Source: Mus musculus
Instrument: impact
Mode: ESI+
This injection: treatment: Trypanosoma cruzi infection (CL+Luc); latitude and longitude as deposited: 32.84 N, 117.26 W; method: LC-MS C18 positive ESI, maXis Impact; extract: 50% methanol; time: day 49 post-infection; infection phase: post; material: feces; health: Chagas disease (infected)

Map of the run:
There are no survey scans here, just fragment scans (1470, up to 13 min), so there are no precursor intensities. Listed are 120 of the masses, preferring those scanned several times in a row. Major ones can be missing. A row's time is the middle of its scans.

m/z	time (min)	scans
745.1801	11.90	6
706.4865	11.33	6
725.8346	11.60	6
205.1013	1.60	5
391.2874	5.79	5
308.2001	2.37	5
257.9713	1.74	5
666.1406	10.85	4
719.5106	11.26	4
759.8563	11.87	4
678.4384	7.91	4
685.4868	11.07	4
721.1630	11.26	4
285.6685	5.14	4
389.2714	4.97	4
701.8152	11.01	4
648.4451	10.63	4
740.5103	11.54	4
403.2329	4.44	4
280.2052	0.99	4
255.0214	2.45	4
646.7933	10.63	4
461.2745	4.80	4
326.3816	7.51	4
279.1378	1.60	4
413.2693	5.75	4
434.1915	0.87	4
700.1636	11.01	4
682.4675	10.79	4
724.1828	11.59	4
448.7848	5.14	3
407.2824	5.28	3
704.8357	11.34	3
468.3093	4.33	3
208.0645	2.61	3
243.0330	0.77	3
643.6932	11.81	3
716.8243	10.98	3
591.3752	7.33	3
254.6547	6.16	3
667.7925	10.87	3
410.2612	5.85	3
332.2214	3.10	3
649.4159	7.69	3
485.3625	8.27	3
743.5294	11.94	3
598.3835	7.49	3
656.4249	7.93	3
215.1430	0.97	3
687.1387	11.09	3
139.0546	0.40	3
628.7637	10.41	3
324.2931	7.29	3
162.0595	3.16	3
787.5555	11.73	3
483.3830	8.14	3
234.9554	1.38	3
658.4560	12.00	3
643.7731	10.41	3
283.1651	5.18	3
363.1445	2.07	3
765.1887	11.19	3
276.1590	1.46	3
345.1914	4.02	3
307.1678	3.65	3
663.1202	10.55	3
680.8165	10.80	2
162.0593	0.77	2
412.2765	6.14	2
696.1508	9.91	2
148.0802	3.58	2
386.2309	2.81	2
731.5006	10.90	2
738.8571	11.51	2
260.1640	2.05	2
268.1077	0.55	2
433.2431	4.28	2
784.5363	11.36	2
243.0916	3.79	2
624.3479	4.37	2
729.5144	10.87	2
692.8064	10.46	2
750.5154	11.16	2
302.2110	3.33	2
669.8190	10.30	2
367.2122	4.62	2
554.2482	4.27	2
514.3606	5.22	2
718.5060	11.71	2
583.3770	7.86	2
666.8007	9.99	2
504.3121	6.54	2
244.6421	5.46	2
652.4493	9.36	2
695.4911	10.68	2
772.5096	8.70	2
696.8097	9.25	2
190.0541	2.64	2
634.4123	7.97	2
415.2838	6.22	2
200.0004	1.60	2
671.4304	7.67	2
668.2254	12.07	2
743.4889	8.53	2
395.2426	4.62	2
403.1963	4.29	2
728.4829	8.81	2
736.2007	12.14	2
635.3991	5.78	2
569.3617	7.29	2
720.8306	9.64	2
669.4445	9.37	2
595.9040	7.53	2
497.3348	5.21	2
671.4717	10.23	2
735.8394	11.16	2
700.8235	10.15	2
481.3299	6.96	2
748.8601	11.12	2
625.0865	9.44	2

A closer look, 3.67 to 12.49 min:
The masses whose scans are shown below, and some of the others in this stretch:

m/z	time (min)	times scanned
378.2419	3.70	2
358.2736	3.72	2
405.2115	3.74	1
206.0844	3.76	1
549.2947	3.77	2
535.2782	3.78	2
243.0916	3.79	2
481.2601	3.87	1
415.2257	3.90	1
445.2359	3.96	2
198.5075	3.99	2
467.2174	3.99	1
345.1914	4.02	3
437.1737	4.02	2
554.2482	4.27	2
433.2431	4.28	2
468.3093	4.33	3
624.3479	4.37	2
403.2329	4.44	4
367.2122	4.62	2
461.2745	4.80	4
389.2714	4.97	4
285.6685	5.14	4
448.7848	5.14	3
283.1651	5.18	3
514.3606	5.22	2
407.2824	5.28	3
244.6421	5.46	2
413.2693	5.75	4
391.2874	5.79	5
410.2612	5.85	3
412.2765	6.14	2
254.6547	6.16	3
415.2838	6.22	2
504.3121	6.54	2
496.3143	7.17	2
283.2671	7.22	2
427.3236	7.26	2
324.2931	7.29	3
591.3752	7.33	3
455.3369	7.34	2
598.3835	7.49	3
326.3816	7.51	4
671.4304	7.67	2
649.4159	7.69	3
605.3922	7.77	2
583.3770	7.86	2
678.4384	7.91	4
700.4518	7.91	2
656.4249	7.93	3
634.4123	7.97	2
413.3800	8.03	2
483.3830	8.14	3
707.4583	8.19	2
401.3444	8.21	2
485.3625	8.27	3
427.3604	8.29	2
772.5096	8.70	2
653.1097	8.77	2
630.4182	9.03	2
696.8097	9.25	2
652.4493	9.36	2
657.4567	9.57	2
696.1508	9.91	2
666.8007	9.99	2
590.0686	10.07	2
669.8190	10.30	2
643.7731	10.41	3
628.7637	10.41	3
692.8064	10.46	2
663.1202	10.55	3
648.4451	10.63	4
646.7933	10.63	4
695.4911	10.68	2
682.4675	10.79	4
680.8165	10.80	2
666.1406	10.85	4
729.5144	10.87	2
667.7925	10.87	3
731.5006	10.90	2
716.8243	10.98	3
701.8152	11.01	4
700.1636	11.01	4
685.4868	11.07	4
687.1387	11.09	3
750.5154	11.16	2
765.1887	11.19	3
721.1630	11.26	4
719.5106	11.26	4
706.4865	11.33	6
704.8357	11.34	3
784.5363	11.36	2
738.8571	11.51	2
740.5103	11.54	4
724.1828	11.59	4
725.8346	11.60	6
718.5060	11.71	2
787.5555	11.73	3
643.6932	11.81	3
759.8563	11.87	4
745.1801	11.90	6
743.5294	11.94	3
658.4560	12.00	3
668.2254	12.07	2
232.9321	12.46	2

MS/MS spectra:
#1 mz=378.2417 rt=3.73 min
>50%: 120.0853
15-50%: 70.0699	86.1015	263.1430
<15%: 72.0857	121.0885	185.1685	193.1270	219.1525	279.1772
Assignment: Ion formula probably C20H32N3O4+. Some main peaks are unassigned, so the spectrum may be mixed.

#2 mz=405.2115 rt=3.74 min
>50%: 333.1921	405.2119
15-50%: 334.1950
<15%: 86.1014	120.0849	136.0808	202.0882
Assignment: Likely formula C17H34O9 ([M+Na]+, ion C17H34NaO9+).
Structure candidates for C17H34O9 [M+Na]+, most likely first:
CCOCCOCCOCCOCCOCCOCCOCCC(=O)O (0.24)
something else (0.76)

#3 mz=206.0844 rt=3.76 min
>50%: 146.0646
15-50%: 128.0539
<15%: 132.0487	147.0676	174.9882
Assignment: Ion formula probably C11H12NO3+. Some main peaks are unassigned, so the spectrum may be mixed.

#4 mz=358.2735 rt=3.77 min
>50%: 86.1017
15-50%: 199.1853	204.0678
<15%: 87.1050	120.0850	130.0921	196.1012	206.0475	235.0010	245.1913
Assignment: Ion formula probably C18H36N3O4+. Some main peaks are unassigned, so the spectrum may be mixed.

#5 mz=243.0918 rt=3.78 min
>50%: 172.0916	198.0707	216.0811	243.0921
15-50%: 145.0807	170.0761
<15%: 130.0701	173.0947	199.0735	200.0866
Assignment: Tentative formulas, best first: C9H15N4O2S+, score 0.62. If right, neutral C9H14N4O2S, [M+H]+. Under C9H15N4O2S+: fragment formulas: 216.0811 C8H14N3O2S+, 200.0866 C8H14N3OS+, 198.0707 C8H12N3OS+, 172.0916 C7H14N3S+, 170.0761 C7H12N3S+, 145.0807 C6H13N2S+, 130.0701 C6H12NS+. Precursor loses HCN to 216.0811, HNCO to 200.0866, CH3NO to 198.0707.

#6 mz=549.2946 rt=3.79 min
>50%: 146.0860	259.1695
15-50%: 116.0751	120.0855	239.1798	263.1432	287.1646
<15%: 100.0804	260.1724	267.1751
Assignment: Ion formula probably C27H41N4O8+.
Annotated peaks:
239.1798: C18H23+
267.1751: C19H23O+

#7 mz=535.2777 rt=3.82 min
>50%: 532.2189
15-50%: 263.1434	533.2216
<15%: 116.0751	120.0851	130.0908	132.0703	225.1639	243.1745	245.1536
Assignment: Ion formula probably C26H39N4O8+. Some main peaks are unassigned, so the spectrum may be mixed.

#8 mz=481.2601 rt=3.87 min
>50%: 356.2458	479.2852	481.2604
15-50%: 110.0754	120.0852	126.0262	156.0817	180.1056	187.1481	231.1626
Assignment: Likely formula C21H40N2O8S ([M+H]+, ion C21H41N2O8S+). Likely class: Fatty Acyls. This scan alone may not settle the call.
Structure candidates for C21H40N2O8S [M+H]+, most likely first:
C[N+](C)(C)CC(CC(=O)[O-])OC(=O)CCCCCCCCCCC(=O)NCCS(=O)(=O)O (in silico) (0.18)
something else (0.82)
Annotated peaks:
120.0852: C5H14NS+
156.0817: C11H10N+
180.1056: C7H18NO2S+
187.1481: C14H19+
356.2458: C19H34NO5+
481.2604: C21H41N2O8S+ precursor

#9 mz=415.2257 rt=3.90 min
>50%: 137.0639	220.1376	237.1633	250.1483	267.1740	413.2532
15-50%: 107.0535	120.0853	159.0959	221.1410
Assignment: The ion is C23H31N2O5+. This scan alone may not settle the call. Some main peaks are unassigned, so the spectrum may be mixed.

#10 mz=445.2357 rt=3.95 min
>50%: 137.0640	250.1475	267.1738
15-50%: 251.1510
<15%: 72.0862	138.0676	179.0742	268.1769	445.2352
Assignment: Tentatively JBIR-94, COc1cc(CCC(=O)NCCCCNC(=O)CCc2ccc(O)c(OC)c2)ccc1O (C24H32N2O6, [M+H]+). Likely class: Phenols.
Structure candidates for C24H32N2O6 [M+H]+, most likely first:
JBIR-94, COc1cc(CCC(=O)NCCCCNC(=O)CCc2ccc(O)c(OC)c2)ccc1O (0.68)
something else (0.32)

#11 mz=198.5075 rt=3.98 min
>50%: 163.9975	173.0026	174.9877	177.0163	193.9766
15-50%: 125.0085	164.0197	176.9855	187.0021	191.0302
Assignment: Likely inorganic or metal-containing ion. This scan alone may not settle the call.

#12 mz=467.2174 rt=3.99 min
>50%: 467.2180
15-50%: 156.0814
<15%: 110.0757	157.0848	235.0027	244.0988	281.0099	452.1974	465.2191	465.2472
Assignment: Appears at about the same time as scan 10, and together they fit one molecule, C24H32N2O6, as [M+H]+ there and [M+Na]+ here. That would make the ion C24H32N2NaO6+.
Annotated peaks:
156.0814: C11H10N+
244.0988: C14H14NO3+
467.2180: C24H32N2NaO6+ precursor

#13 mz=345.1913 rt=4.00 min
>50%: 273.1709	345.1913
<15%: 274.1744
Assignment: Likely formula C15H30O7 ([M+Na]+, ion C15H30NaO7+). This scan alone may not settle the call.
Structure candidates for C15H30O7 [M+Na]+, most likely first:
CCCCOCCOCCOCCOCCOCCC(=O)O (0.39)
something else (0.61)

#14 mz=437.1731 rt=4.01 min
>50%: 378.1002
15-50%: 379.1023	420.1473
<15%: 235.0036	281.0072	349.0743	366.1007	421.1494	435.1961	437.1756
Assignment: Precursor loses NH3 to 420.1473, C3H9N to 378.1002.

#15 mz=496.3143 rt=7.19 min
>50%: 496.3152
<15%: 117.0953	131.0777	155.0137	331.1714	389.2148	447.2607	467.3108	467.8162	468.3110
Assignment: Ion formula probably C24H48O8P+. What was isolated is the M+1 isotope of that ion.

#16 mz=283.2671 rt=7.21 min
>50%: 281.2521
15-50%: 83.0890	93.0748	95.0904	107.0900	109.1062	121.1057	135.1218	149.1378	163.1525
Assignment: Ion formula probably C18H35O2+. Some main peaks are unassigned, so the spectrum may be mixed.

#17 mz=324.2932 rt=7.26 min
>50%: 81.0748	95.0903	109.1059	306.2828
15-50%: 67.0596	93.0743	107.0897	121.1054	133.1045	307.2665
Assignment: The ion is C20H38NO2+. This scan alone may not settle the call. Some main peaks are unassigned, so the spectrum may be mixed.

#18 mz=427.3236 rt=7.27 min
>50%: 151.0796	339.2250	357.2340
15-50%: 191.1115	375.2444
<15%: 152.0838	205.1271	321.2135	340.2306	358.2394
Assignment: Ion formula probably C28H43O3+. Some main peaks are unassigned, so the spectrum may be mixed.

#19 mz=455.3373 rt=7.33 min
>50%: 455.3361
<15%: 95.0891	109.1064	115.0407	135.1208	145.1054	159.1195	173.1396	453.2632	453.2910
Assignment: Ion formula probably C24H48NaO6+. This scan alone may not settle the call.

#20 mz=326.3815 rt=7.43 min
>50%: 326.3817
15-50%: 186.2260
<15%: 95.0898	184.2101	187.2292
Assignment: The ion is C22H48N+. This scan alone may not settle the call.

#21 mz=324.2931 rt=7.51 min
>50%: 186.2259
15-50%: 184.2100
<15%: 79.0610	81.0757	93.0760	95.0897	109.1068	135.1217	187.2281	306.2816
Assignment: The ion is C20H38NO2+. Some main peaks are unassigned, so the spectrum may be mixed.

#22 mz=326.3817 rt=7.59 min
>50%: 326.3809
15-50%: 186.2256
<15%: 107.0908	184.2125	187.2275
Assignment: The ion is C22H48N+. This scan alone may not settle the call.

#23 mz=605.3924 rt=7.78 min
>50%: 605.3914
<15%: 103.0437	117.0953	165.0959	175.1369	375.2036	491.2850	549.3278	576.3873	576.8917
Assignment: Precursor loses C4H8 to 549.3278.

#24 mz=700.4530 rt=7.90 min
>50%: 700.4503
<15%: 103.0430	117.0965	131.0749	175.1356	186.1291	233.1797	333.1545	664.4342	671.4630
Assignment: Precursor loses 2 H2O to 664.4342.

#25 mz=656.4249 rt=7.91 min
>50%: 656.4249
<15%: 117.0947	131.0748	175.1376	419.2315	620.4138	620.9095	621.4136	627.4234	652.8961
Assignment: Not annotated.

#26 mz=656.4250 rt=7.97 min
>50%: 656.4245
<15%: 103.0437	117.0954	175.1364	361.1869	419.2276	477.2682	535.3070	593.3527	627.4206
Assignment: No annotation.

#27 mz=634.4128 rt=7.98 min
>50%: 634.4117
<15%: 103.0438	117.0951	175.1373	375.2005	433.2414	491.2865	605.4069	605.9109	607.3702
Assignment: Unassigned.

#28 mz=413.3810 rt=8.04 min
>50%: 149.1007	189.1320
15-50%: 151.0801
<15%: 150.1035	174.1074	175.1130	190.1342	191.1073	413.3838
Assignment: Ion formula probably C29H49O+. This scan alone may not settle the call. Some main peaks are unassigned, so the spectrum may be mixed.

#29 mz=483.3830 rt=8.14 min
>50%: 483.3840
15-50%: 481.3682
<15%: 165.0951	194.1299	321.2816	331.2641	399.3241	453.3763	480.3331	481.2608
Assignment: Ion formula probably C30H52NaO3+. This scan alone may not settle the call.

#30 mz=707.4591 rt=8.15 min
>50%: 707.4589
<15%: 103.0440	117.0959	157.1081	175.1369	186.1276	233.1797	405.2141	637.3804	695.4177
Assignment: Ion formula probably C34H68NaO13+. This scan alone may not settle the call.

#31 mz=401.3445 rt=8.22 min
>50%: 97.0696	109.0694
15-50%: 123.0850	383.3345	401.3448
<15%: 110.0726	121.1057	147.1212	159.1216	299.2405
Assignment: Likely formula C27H44O2 ([M+H]+, ion C27H45O2+). Some main peaks are unassigned, so the spectrum may be mixed.

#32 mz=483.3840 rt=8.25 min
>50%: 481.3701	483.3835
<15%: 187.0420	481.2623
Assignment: Ion formula probably C30H52NaO3+. This scan alone may not settle the call.

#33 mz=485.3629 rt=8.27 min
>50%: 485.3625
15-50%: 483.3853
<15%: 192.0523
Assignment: The ion is C29H50NaO4+. This ion alone may not settle the call.

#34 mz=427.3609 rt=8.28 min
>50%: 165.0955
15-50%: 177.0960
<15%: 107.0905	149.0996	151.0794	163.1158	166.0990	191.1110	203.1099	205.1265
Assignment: Ion formula probably C29H47O2+. This scan alone may not settle the call. Some main peaks are unassigned, so the spectrum may be mixed.

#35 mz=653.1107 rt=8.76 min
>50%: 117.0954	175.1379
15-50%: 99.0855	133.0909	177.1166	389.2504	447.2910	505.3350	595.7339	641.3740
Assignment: No annotation.

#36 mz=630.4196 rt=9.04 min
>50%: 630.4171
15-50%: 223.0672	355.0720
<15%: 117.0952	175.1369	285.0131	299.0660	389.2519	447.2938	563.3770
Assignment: Likely siloxane background ion. This scan alone may not settle the call.

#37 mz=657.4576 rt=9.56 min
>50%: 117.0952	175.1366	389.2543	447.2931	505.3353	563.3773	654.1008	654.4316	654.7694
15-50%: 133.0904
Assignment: Ion formula probably C34H66NaO10+. This spectrum alone may not be enough to confirm it. Some main peaks are unassigned, so the spectrum may be mixed.

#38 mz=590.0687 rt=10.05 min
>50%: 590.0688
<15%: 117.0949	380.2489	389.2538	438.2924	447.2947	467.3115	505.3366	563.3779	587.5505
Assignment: Likely inorganic or metal-containing ion. This scan alone may not settle the call.

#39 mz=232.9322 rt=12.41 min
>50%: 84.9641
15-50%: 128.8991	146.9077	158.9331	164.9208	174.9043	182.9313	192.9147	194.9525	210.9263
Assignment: Likely inorganic or metal-containing ion.

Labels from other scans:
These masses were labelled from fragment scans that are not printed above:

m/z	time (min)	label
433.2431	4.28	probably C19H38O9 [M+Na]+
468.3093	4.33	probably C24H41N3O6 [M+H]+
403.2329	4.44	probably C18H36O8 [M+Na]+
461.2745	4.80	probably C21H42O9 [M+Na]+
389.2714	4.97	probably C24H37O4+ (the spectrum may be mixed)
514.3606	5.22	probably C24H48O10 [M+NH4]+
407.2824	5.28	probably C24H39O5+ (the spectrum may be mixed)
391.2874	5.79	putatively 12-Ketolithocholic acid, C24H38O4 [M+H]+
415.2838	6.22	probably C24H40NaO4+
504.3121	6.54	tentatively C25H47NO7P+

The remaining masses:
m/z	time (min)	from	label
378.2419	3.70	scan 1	tentatively C20H32N3O4+ (the spectrum may be mixed)
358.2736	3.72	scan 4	tentatively C18H36N3O4+ (the spectrum may be mixed)
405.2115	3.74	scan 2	probably C17H34O9 [M+Na]+
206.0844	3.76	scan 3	tentatively C11H12NO3+ (the spectrum may be mixed)
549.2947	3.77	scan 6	tentatively C27H41N4O8+
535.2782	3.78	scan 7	tentatively C26H39N4O8+ (the spectrum may be mixed)
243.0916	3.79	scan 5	not assigned
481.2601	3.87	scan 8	probably C21H40N2O8S [M+H]+
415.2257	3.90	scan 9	probably C23H31N2O5+ (the spectrum may be mixed)
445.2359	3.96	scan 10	tentatively JBIR-94, C24H32N2O6 [M+H]+
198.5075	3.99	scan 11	probably an inorganic or metal-containing ion
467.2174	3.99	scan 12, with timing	probably [M+Na]+ of the molecule that gives 445.2359 (tentatively JBIR-94)
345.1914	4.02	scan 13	probably C15H30O7 [M+Na]+
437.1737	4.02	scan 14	not assigned
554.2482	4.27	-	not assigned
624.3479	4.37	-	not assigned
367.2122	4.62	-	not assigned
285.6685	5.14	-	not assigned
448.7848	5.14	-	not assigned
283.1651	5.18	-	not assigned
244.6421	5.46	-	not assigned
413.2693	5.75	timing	probably [M+Na]+ of the molecule that gives 391.2874 (putatively 12-Ketolithocholic acid)
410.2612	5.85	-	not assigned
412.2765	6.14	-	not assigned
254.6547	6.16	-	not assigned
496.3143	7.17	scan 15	perhaps an isotope peak of C24H48O8P+, in a PEG-type series, so probably a contaminant
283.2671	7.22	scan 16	tentatively C18H35O2+ (the spectrum may be mixed)
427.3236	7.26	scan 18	tentatively C28H43O3+ (the spectrum may be mixed)
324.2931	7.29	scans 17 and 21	probably C20H38NO2+ (the spectrum may be mixed)
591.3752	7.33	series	likely an ethoxylated polymer, one of a series 44.026 Da apart in neutral mass
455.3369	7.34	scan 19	tentatively C24H48NaO6+
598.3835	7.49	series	likely an ethoxylated polymer, one of a series 44.026 Da apart in neutral mass
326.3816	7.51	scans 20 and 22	probably C22H48N+
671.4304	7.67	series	likely an ethoxylated polymer, one of a series 44.026 Da apart in neutral mass
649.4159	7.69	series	likely an ethoxylated polymer, one of a series 44.026 Da apart in neutral mass
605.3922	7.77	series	likely an ethoxylated polymer, one of a series 44.026 Da apart in neutral mass
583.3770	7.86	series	likely an ethoxylated polymer, one of a series 44.026 Da apart in neutral mass
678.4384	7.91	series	likely an ethoxylated polymer, one of a series 44.026 Da apart in neutral mass
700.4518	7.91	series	likely an ethoxylated polymer, one of a series 44.026 Da apart in neutral mass
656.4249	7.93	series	likely an ethoxylated polymer, one of a series 44.026 Da apart in neutral mass
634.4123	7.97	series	likely an ethoxylated polymer, one of a series 44.026 Da apart in neutral mass
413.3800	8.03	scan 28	tentatively C29H49O+ (the spectrum may be mixed)
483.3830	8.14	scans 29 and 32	tentatively C30H52NaO3+
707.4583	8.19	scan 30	tentatively C34H68NaO13+, in a PEG-type series, so probably a contaminant
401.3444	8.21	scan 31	probably C27H44O2 [M+H]+ (the spectrum may be mixed)
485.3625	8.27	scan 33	probably C29H50NaO4+
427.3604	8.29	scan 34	tentatively C29H47O2+ (the spectrum may be mixed)
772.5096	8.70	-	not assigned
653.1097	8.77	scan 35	not assigned
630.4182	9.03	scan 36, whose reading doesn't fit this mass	not assigned
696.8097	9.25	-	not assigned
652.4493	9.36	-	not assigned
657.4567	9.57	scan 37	tentatively C34H66NaO10+ (the spectrum may be mixed), in a PEG-type series, so probably a contaminant
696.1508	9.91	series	likely an ethoxylated polymer, one of a series 44.026 Da apart in neutral mass
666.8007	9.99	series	likely an ethoxylated polymer, one of a series 44.026 Da apart in neutral mass
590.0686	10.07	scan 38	probably an inorganic or metal-containing ion
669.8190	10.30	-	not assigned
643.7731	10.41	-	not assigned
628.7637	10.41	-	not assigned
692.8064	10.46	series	likely an ethoxylated polymer, one of a series 44.026 Da apart in neutral mass
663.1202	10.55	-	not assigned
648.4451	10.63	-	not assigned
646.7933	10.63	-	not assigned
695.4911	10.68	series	likely an ethoxylated polymer, one of a series 44.026 Da apart in neutral mass
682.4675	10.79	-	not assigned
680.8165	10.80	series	likely an ethoxylated polymer, one of a series 44.026 Da apart in neutral mass
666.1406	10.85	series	likely an ethoxylated polymer, one of a series 44.026 Da apart in neutral mass
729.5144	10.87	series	likely an ethoxylated polymer, one of a series 44.026 Da apart in neutral mass
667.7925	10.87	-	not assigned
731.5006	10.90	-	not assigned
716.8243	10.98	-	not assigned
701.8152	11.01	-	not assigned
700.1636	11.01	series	likely an ethoxylated polymer, one of a series 44.026 Da apart in neutral mass
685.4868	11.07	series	likely an ethoxylated polymer, one of a series 44.026 Da apart in neutral mass
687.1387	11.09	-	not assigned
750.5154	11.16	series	likely an ethoxylated polymer, one of a series 44.026 Da apart in neutral mass
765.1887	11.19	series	likely an ethoxylated polymer, one of a series 44.026 Da apart in neutral mass
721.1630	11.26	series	likely an ethoxylated polymer, one of a series 44.026 Da apart in neutral mass
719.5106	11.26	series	likely an ethoxylated polymer, one of a series 44.026 Da apart in neutral mass
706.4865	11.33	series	likely an ethoxylated polymer, one of a series 44.026 Da apart in neutral mass
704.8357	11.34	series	likely an ethoxylated polymer, one of a series 44.026 Da apart in neutral mass
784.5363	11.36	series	likely an ethoxylated polymer, one of a series 44.026 Da apart in neutral mass
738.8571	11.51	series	likely an ethoxylated polymer, one of a series 44.026 Da apart in neutral mass
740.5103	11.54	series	likely an ethoxylated polymer, one of a series 44.026 Da apart in neutral mass
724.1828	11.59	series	likely an ethoxylated polymer, one of a series 44.026 Da apart in neutral mass
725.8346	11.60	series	likely an ethoxylated polymer, one of a series 44.026 Da apart in neutral mass
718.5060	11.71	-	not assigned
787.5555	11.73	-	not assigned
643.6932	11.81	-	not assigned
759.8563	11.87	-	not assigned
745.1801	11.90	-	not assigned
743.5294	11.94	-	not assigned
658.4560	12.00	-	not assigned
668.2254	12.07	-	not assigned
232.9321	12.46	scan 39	probably an inorganic or metal-containing ion

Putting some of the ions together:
- At 3.96 min, 2 masses probably come from one molecule, tentatively JBIR-94 (C24H32N2O6): 445.2359 [M+H]+ and 467.2174 [M+Na]+.
- At 5.79 min, 2 masses probably come from one molecule, putatively 12-Ketolithocholic acid (C24H38O4): 391.2874 [M+H]+ and 413.2693 [M+Na]+.